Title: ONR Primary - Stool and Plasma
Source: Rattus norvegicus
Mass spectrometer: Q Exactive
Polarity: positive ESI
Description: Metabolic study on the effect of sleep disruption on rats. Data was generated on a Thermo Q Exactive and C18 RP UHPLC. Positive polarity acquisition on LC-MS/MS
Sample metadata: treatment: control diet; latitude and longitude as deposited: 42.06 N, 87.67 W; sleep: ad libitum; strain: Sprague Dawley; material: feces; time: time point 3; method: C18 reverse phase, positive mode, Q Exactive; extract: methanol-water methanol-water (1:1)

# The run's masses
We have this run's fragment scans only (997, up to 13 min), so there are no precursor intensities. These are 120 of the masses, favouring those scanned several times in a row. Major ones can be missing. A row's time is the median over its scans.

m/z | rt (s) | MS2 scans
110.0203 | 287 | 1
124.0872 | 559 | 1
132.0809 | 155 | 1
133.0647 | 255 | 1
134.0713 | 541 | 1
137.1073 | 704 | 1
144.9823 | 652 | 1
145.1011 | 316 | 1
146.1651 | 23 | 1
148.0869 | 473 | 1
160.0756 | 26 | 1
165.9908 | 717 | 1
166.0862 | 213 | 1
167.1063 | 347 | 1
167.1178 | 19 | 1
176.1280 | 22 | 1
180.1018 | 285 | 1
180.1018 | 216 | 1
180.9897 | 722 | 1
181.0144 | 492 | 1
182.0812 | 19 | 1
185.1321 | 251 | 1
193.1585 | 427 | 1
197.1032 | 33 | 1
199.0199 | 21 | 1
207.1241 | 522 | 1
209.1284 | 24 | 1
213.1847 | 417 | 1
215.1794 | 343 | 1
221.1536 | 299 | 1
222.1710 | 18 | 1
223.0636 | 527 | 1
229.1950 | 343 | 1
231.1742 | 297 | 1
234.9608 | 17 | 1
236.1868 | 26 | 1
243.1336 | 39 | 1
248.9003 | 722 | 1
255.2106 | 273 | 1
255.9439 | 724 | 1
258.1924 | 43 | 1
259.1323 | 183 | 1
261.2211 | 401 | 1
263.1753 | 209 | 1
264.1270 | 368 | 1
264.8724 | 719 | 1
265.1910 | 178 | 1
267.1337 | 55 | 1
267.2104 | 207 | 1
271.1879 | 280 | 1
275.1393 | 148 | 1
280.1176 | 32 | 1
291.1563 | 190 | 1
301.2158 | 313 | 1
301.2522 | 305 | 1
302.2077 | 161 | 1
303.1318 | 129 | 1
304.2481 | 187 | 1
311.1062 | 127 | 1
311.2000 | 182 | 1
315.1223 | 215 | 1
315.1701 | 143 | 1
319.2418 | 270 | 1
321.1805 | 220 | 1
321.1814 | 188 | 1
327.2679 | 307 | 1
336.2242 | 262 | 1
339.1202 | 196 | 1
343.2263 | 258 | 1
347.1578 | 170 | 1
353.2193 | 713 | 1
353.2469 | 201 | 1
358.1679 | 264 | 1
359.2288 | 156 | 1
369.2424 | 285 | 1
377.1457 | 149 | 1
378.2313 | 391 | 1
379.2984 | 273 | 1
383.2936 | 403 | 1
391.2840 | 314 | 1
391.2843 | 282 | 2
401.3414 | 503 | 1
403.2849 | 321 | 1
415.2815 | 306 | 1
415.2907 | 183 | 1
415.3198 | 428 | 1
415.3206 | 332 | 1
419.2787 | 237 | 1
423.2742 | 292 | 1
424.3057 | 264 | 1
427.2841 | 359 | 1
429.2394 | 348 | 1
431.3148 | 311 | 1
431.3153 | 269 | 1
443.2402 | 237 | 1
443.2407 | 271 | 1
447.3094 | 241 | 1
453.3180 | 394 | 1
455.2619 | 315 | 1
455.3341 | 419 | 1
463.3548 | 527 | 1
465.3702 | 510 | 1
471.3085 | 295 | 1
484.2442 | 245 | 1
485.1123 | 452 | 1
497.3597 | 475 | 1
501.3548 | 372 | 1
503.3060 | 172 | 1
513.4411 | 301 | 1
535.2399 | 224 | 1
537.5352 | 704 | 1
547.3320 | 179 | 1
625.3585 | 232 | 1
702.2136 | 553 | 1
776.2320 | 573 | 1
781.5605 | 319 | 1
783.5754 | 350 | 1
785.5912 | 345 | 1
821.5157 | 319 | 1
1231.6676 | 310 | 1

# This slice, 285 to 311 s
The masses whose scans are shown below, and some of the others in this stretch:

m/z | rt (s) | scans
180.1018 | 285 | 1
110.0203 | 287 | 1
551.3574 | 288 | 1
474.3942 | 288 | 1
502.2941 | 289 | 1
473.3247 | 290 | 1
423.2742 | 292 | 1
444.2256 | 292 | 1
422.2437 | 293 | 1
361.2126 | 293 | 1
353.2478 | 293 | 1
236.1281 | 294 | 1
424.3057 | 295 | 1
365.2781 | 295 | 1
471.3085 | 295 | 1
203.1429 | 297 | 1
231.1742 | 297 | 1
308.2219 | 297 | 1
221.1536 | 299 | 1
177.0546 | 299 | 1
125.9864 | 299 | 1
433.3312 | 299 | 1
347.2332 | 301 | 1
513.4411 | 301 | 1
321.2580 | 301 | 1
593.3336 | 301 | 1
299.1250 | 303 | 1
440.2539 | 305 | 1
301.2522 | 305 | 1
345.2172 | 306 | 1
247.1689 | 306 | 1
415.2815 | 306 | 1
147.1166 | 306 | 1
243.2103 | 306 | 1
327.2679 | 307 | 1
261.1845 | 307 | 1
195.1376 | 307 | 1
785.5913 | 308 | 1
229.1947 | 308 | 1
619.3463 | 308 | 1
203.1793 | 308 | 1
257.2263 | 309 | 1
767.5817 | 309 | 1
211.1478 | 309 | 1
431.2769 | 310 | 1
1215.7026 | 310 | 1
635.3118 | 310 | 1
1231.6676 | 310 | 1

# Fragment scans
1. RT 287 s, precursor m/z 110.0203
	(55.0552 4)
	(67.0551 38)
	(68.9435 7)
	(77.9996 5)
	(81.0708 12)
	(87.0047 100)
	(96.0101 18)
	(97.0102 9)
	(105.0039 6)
Reads as inorganic or metal-containing ion. This scan alone may not settle the call.

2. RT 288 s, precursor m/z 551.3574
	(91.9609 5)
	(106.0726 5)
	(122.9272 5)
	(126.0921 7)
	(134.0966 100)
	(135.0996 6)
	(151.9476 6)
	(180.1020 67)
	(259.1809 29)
By mass alone: 134.0966 C9H12N+, 126.0921 C7H12NO+.

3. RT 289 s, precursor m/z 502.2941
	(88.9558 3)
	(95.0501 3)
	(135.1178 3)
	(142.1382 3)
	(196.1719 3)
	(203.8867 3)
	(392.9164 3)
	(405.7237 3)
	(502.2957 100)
Best ion formula, uncertain: C27H45NNaO4S+. This ion alone may not settle the call.

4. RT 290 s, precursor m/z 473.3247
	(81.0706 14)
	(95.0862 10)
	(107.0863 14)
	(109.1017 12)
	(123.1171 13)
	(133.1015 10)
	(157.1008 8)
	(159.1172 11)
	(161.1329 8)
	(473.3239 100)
Best ion formula, uncertain: C27H46NaO5+. This scan alone may not settle the call.
Fragment ions: 81.0706 = C6H9+; 95.0862 = C7H11+; 107.0863 = C8H11+; 109.1017 = C8H13+; 123.1171 = C9H15+; 133.1015 = C10H13+; 157.1008 = C12H13+; 159.1172 = C12H15+; 161.1329 = C12H17+; 473.3239 = precursor

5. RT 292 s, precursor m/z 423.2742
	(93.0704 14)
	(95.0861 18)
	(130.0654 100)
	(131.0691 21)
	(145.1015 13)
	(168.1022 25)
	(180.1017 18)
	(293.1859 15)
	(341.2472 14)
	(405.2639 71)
Ion formula C24H39O6+; adduct and structure open. This scan alone may not settle the call.

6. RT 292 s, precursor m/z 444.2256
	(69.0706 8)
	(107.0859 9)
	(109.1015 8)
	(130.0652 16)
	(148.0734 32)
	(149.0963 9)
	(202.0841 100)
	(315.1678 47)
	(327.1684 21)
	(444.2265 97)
Best ion formula, uncertain: C25H31N3NaO3+. This scan alone may not settle the call.
Fragment ions: 69.0706 = C5H9+; 107.0859 = C8H11+; 109.1015 = C8H13+; 130.0652 = C9H8N+; 148.0734 = C7H11NNaO+; 149.0963 = C10H13O+; 202.0841 = C10H13NNaO2+; 315.1678 = C16H24N2NaO3+ (C9H7N lost); 327.1684 = C17H24N2NaO3+ (C8H7N lost); 444.2265 = precursor

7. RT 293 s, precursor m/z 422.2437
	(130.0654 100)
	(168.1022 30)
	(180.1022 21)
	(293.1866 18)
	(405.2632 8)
Likely formula C25H31N3O3 ([M+H]+, ion C25H32N3O3+).
Fragment ions: 130.0654 = C9H8N+; 168.1022 = C9H14NO2+; 180.1022 = C10H14NO2+; 293.1866 = C16H25N2O3+ (C9H7N lost)

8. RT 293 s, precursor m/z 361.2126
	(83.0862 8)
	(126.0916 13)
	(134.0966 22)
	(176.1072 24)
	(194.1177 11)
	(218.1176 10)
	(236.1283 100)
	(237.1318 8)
By mass alone: 134.0966 C9H12N+, 126.0916 C7H12NO+, 83.0862 C6H11+. Formula candidates: C20H29N2O4+ 0.36.

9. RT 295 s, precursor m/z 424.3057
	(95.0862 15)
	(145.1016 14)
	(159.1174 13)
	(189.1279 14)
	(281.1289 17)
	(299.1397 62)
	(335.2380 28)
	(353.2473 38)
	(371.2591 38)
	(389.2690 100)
Tentatively CC(CCC(=O)O)C1CCC2C3C(=O)C(O)C4CC(O)CCC4(C)C3CCC12C or a related isomer (C24H38O5, [M+NH4]+). Class: Steroids and steroid derivatives.
Fragment ions: 95.0862 = C7H11+; 145.1016 = C11H13+; 159.1174 = C12H15+; 189.1279 = C13H17O+; 335.2380 = C24H31O+; 353.2473 = C24H33O2+; 371.2591 = C24H35O3+ (2 H2O + NH3 lost); 389.2690 = C24H37O4+ (H2O + NH3 lost)

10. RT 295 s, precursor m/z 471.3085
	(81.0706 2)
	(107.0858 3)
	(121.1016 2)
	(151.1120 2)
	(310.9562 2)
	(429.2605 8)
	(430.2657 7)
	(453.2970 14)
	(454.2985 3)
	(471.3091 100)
Best ion formula, uncertain: C27H44NaO5+.

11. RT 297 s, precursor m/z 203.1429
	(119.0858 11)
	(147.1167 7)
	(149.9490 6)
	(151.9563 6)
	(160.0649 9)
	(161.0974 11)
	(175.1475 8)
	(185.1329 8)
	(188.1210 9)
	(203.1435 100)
Best ion formula, uncertain: C14H19O+.
Possible structures for C14H18O [M+H]+ (probability): 1,3,9-trimethyltricyclo[5.3.1.03,8]undeca-5,9-dien-2-one, CC1=CC2(C)CC3C=CCC(C)(C2=O)C13, p=0.25; 8,8,11-trimethyltricyclo[5.2.2.01,5]undeca-3,10-dien-9-one, CC1=CC23CC=CC2CC1C(C)(C)C3=O, p=0.06; 4,4,7,7-tetramethylcyclohepta[b]pyran, CC1(C)C=CC2=C(C=C1)C(C)(C)C=CO2, p=0.06; not listed, p=0.63
Fragment ions: 119.0858 = C9H11+ (C5H8O lost); 147.1167 = C11H15+ (C3H4O lost); 161.0974 = C11H13O+ (C3H6 lost); 185.1329 = C14H17+ (H2O lost); 203.1435 = precursor

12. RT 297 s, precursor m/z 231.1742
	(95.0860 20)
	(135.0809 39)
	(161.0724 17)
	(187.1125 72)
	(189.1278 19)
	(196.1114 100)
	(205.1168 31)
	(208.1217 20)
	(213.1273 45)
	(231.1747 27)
Best ion formula, uncertain: C16H23O+.

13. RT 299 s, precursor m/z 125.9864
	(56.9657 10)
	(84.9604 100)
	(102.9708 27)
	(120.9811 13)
Probably not a sample metabolite as such: calcium adduct ion, CaC3H4NO2+.

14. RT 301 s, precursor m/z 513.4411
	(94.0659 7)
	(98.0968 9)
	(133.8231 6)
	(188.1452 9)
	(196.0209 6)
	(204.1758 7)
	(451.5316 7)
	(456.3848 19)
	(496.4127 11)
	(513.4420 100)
Best ion formula, uncertain: C33H57N2O2+.

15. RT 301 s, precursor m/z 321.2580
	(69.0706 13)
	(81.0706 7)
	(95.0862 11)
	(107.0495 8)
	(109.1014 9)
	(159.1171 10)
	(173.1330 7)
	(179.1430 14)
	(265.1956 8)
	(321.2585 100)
Best ion formula, uncertain: C24H33+. This scan alone may not settle the call.
Possible structures for C24H36O2 [M+H-2H2O]+ (probability): CC12CCC(O)CC1=CC(O)C1C2CCC2(C)C(C3=CCCC3)CCC12, p=0.26; CC#CC(C)(O)C1CCC2C3CC=C4CC(O)CCC4(C)C3CCC21C, p=0.05; CC12CCC(C3=CCCC3)CC1=CC(O)C1C2CCC2(C)C(O)CCC12, p=0.05; C=CCC1(O)CC2C3CC=C4CC(O)CCC4(C)C3CCC2(C)C1=CC, p=0.03; not listed, p=0.61
Fragment ions: 69.0706 = C5H9+; 81.0706 = C6H9+; 95.0862 = C7H11+; 109.1014 = C8H13+; 159.1171 = C12H15+ (C12H18 lost); 173.1330 = C13H17+ (C11H16 lost); 265.1956 = C20H25+ (C4H8 lost); 321.2585 = precursor

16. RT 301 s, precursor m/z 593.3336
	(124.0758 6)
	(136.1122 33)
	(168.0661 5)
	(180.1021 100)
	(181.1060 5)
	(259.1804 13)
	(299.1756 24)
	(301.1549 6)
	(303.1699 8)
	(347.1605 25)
Tentatively Urobilinogen, CCC1=C(C)C(Cc2[nH]c(Cc3[nH]c(CC4NC(=O)C(C)=C4CC)c(C)c3CCC(=O)O)c(CCC(=O)O)c2C)NC1=O (C33H44N4O6, [M+H]+). Class: Tetrapyrroles and derivatives.
Possible structures for C33H44N4O6 [M+H]+ (probability): Urobilinogen, CCC1=C(C)C(Cc2[nH]c(Cc3[nH]c(CC4NC(=O)C(C)=C4CC)c(C)c3CCC(=O)O)c(CCC(=O)O)c2C)NC1=O, p=0.61; CCC1=C(C)C(Cc2[nH]c(Cc3[nH]c(CC4NC(=O)C(CC)=C4C)c(C)c3CCC(=O)O)c(CCC(=O)O)c2C)NC1=O, p=0.08; not listed, p=0.31
Fragment ions: 124.0758 = C7H10NO+; 136.1122 = C9H14N+; 168.0661 = C8H10NO3+; 180.1021 = C10H14NO2+; 259.1804 = C16H23N2O+; 299.1756 = C18H23N2O2+; 301.1549 = C17H21N2O3+; 347.1605 = C18H23N2O5+

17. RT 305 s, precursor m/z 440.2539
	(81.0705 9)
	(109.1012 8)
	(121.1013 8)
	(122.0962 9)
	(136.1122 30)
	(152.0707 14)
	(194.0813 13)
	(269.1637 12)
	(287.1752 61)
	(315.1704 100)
Best ion formula, uncertain: C25H34N3O4+. This ion alone may not settle the call.
Fragment ions: 81.0705 = C6H9+; 109.1012 = C8H13+; 121.1013 = C9H13+; 122.0962 = C8H12N+; 136.1122 = C9H14N+; 152.0707 = C8H10NO2+; 194.0813 = C10H12NO3+; 269.1637 = C14H23NO4+•; 287.1752 = C17H23N2O2+ (C8H11NO2 lost); 315.1704 = C18H23N2O3+ (C7H11NO lost)

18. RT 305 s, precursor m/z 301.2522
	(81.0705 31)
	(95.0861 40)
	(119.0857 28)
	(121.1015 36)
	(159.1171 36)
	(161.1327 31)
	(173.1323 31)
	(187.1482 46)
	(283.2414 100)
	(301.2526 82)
Ion formula C21H33O+; adduct and structure open. Class: Steroids and steroid derivatives.
Fragment ions: 81.0705 = C6H9+; 95.0861 = C7H11+; 119.0857 = C9H11+ (C12H22O lost); 121.1015 = C9H13+ (C12H20O lost); 159.1171 = C12H15+ (C9H18O lost); 161.1327 = C12H17+ (C9H16O lost); 173.1323 = C13H17+ (C8H16O lost); 187.1482 = C14H19+ (C7H14O lost); 301.2526 = precursor

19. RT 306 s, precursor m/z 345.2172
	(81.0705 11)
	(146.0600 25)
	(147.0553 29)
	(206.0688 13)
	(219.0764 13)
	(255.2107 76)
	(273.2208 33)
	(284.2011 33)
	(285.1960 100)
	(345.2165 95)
Likely formula C20H28N2O3 ([M+H]+, ion C20H29N2O3+). This scan alone may not settle the call.
Fragment ions: 81.0705 = C6H9+; 146.0600 = C9H8NO+ (C11H21NO2 lost); 147.0553 = C8H7N2O+ (C12H22O2 lost); 206.0688 = C10H10N2O3+•; 219.0764 = C11H11N2O3+ (C9H18 lost); 255.2107 = C19H27+ (CH2N2O3 lost); 284.2011 = C19H26NO+ (CH3NO2 lost); 285.1960 = C18H25N2O+ (C2H4O2 lost); 345.2165 = precursor

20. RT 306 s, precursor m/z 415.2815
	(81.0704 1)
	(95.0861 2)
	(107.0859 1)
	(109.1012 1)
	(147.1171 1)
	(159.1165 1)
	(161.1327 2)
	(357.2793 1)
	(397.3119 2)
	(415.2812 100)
[M+Na]+ of C24H40O4; probably ChenoDeoxyCholic acid, CC(CCC(=O)O)C1CCC2C3C(O)CC4CC(O)CCC4(C)C3CCC12C or a near isomer. Class: Steroids and steroid derivatives.
Fragment ions: 81.0704 = C6H9+; 95.0861 = C7H11+; 107.0859 = C8H11+; 109.1012 = C8H13+; 147.1171 = C11H15+; 159.1165 = C12H15+; 161.1327 = C12H17+; 357.2793 = C24H37O2+; 415.2812 = precursor

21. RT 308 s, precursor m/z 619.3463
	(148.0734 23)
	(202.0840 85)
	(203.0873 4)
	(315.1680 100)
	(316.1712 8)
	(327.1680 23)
[M+Na]+ of C33H48N4O6, probably Stercobilinogen, CCC1C(=O)NC(Cc2[nH]c(Cc3[nH]c(CC4NC(=O)C(C)C4CC)c(C)c3CCC(=O)O)c(CCC(=O)O)c2C)C1C.
Possible structures for C33H48N4O6 [M+Na]+ (probability): Stercobilinogen, CCC1C(=O)NC(Cc2[nH]c(Cc3[nH]c(CC4NC(=O)C(C)C4CC)c(C)c3CCC(=O)O)c(CCC(=O)O)c2C)C1C, p=0.77; not listed, p=0.23
Fragment ions: 148.0734 = C7H11NNaO+; 202.0840 = C10H13NNaO2+

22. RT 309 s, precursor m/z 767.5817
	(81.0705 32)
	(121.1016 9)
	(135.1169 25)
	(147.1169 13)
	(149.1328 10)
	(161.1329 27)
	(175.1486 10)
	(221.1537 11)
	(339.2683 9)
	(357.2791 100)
Tentatively CC(CCC(=O)OC1CCC2(C)C(CCC3C2CC(O)C2(C)C(C(C)CCC(=O)O)CCC32)C1)C1CCC2C3CCC4CC(O)CCC4(C)C3CC(O)C12C or a related isomer (C48H78O7, [M+H]+). Class: Steroids and steroid derivatives.
Fragment ions: 81.0705 = C6H9+; 121.1016 = C9H13+; 135.1169 = C10H15+; 147.1169 = C11H15+; 149.1328 = C11H17+; 161.1329 = C12H17+; 175.1486 = C13H19+; 221.1537 = C14H21O2+; 339.2683 = C24H35O+; 357.2791 = C24H37O2+

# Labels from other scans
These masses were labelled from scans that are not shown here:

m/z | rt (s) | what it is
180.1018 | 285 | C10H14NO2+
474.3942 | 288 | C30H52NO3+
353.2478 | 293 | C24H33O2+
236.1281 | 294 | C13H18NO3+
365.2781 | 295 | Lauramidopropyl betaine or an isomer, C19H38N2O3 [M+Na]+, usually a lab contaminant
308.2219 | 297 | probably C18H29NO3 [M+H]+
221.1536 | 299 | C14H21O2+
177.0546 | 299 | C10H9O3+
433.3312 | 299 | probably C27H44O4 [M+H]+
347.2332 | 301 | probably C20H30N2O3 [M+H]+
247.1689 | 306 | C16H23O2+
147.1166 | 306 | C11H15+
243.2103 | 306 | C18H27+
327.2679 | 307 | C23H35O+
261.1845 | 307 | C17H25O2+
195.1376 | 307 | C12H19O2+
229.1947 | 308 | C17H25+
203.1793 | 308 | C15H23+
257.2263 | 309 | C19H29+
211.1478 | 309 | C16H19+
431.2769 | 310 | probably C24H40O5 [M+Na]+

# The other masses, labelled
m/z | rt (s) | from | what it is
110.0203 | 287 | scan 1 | probably an inorganic or metal-containing ion
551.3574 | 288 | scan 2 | unlabelled
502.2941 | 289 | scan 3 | tentatively C27H45NNaO4S+
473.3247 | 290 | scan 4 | tentatively C27H46NaO5+
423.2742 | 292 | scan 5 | probably C24H39O6+
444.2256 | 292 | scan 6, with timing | probably [M+Na]+ of the molecule that gives 422.2437 (C25H31N3O3)
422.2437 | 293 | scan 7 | probably C25H31N3O3 [M+H]+
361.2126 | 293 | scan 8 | unlabelled
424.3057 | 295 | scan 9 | tentatively CC(CCC(=O)O)C1CCC2C3C(=O)C(O)C4CC(O)CCC4(C)C3CCC12C or an isomer, C24H38O5 [M+NH4]+
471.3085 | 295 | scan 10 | tentatively C27H44NaO5+
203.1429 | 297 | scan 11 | tentatively C14H19O+
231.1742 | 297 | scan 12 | tentatively C16H23O+
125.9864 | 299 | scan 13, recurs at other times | probably a calcium adduct ion (perhaps background, or a peak's tail)
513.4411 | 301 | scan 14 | tentatively C33H57N2O2+
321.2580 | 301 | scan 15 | tentatively C24H33+
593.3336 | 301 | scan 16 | tentatively Urobilinogen, C33H44N4O6 [M+H]+
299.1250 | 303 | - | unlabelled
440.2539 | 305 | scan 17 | tentatively C25H34N3O4+
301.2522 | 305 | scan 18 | C21H33O+
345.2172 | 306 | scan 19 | probably C20H28N2O3 [M+H]+
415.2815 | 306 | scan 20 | likely ChenoDeoxyCholic acid or an isomer, C24H40O4 [M+Na]+
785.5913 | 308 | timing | probably [2M+H]+ of the molecule that gives 415.2815 (likely ChenoDeoxyCholic acid or an isomer)
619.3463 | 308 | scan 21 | likely Stercobilinogen, C33H48N4O6 [M+Na]+
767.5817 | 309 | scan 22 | tentatively CC(CCC(=O)OC1CCC2(C)C(CCC3C2CC(O)C2(C)C(C(C)CCC(=O)O)CCC32)C1)C1CCC2C3CCC4CC(O)CCC4(C)C3CC(O)C12C or an isomer, C48H78O7 [M+H]+
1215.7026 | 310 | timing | probably [2M+Na]+ of the molecule that gives 619.3463 (likely Stercobilinogen)
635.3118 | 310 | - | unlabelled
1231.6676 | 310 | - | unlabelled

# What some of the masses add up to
- At 293 s, 2 masses probably come from one molecule, C25H31N3O3: 422.2437 [M+H]+ and 444.2256 [M+Na]+.
- At 306 s, 2 masses probably come from one molecule, likely ChenoDeoxyCholic acid or an isomer (C24H40O4): 415.2815 [M+Na]+ and 785.5913 [2M+H]+.
- At 308 s, 2 masses probably come from one molecule, likely Stercobilinogen (C33H48N4O6): 619.3463 [M+Na]+ and 1215.7026 [2M+Na]+.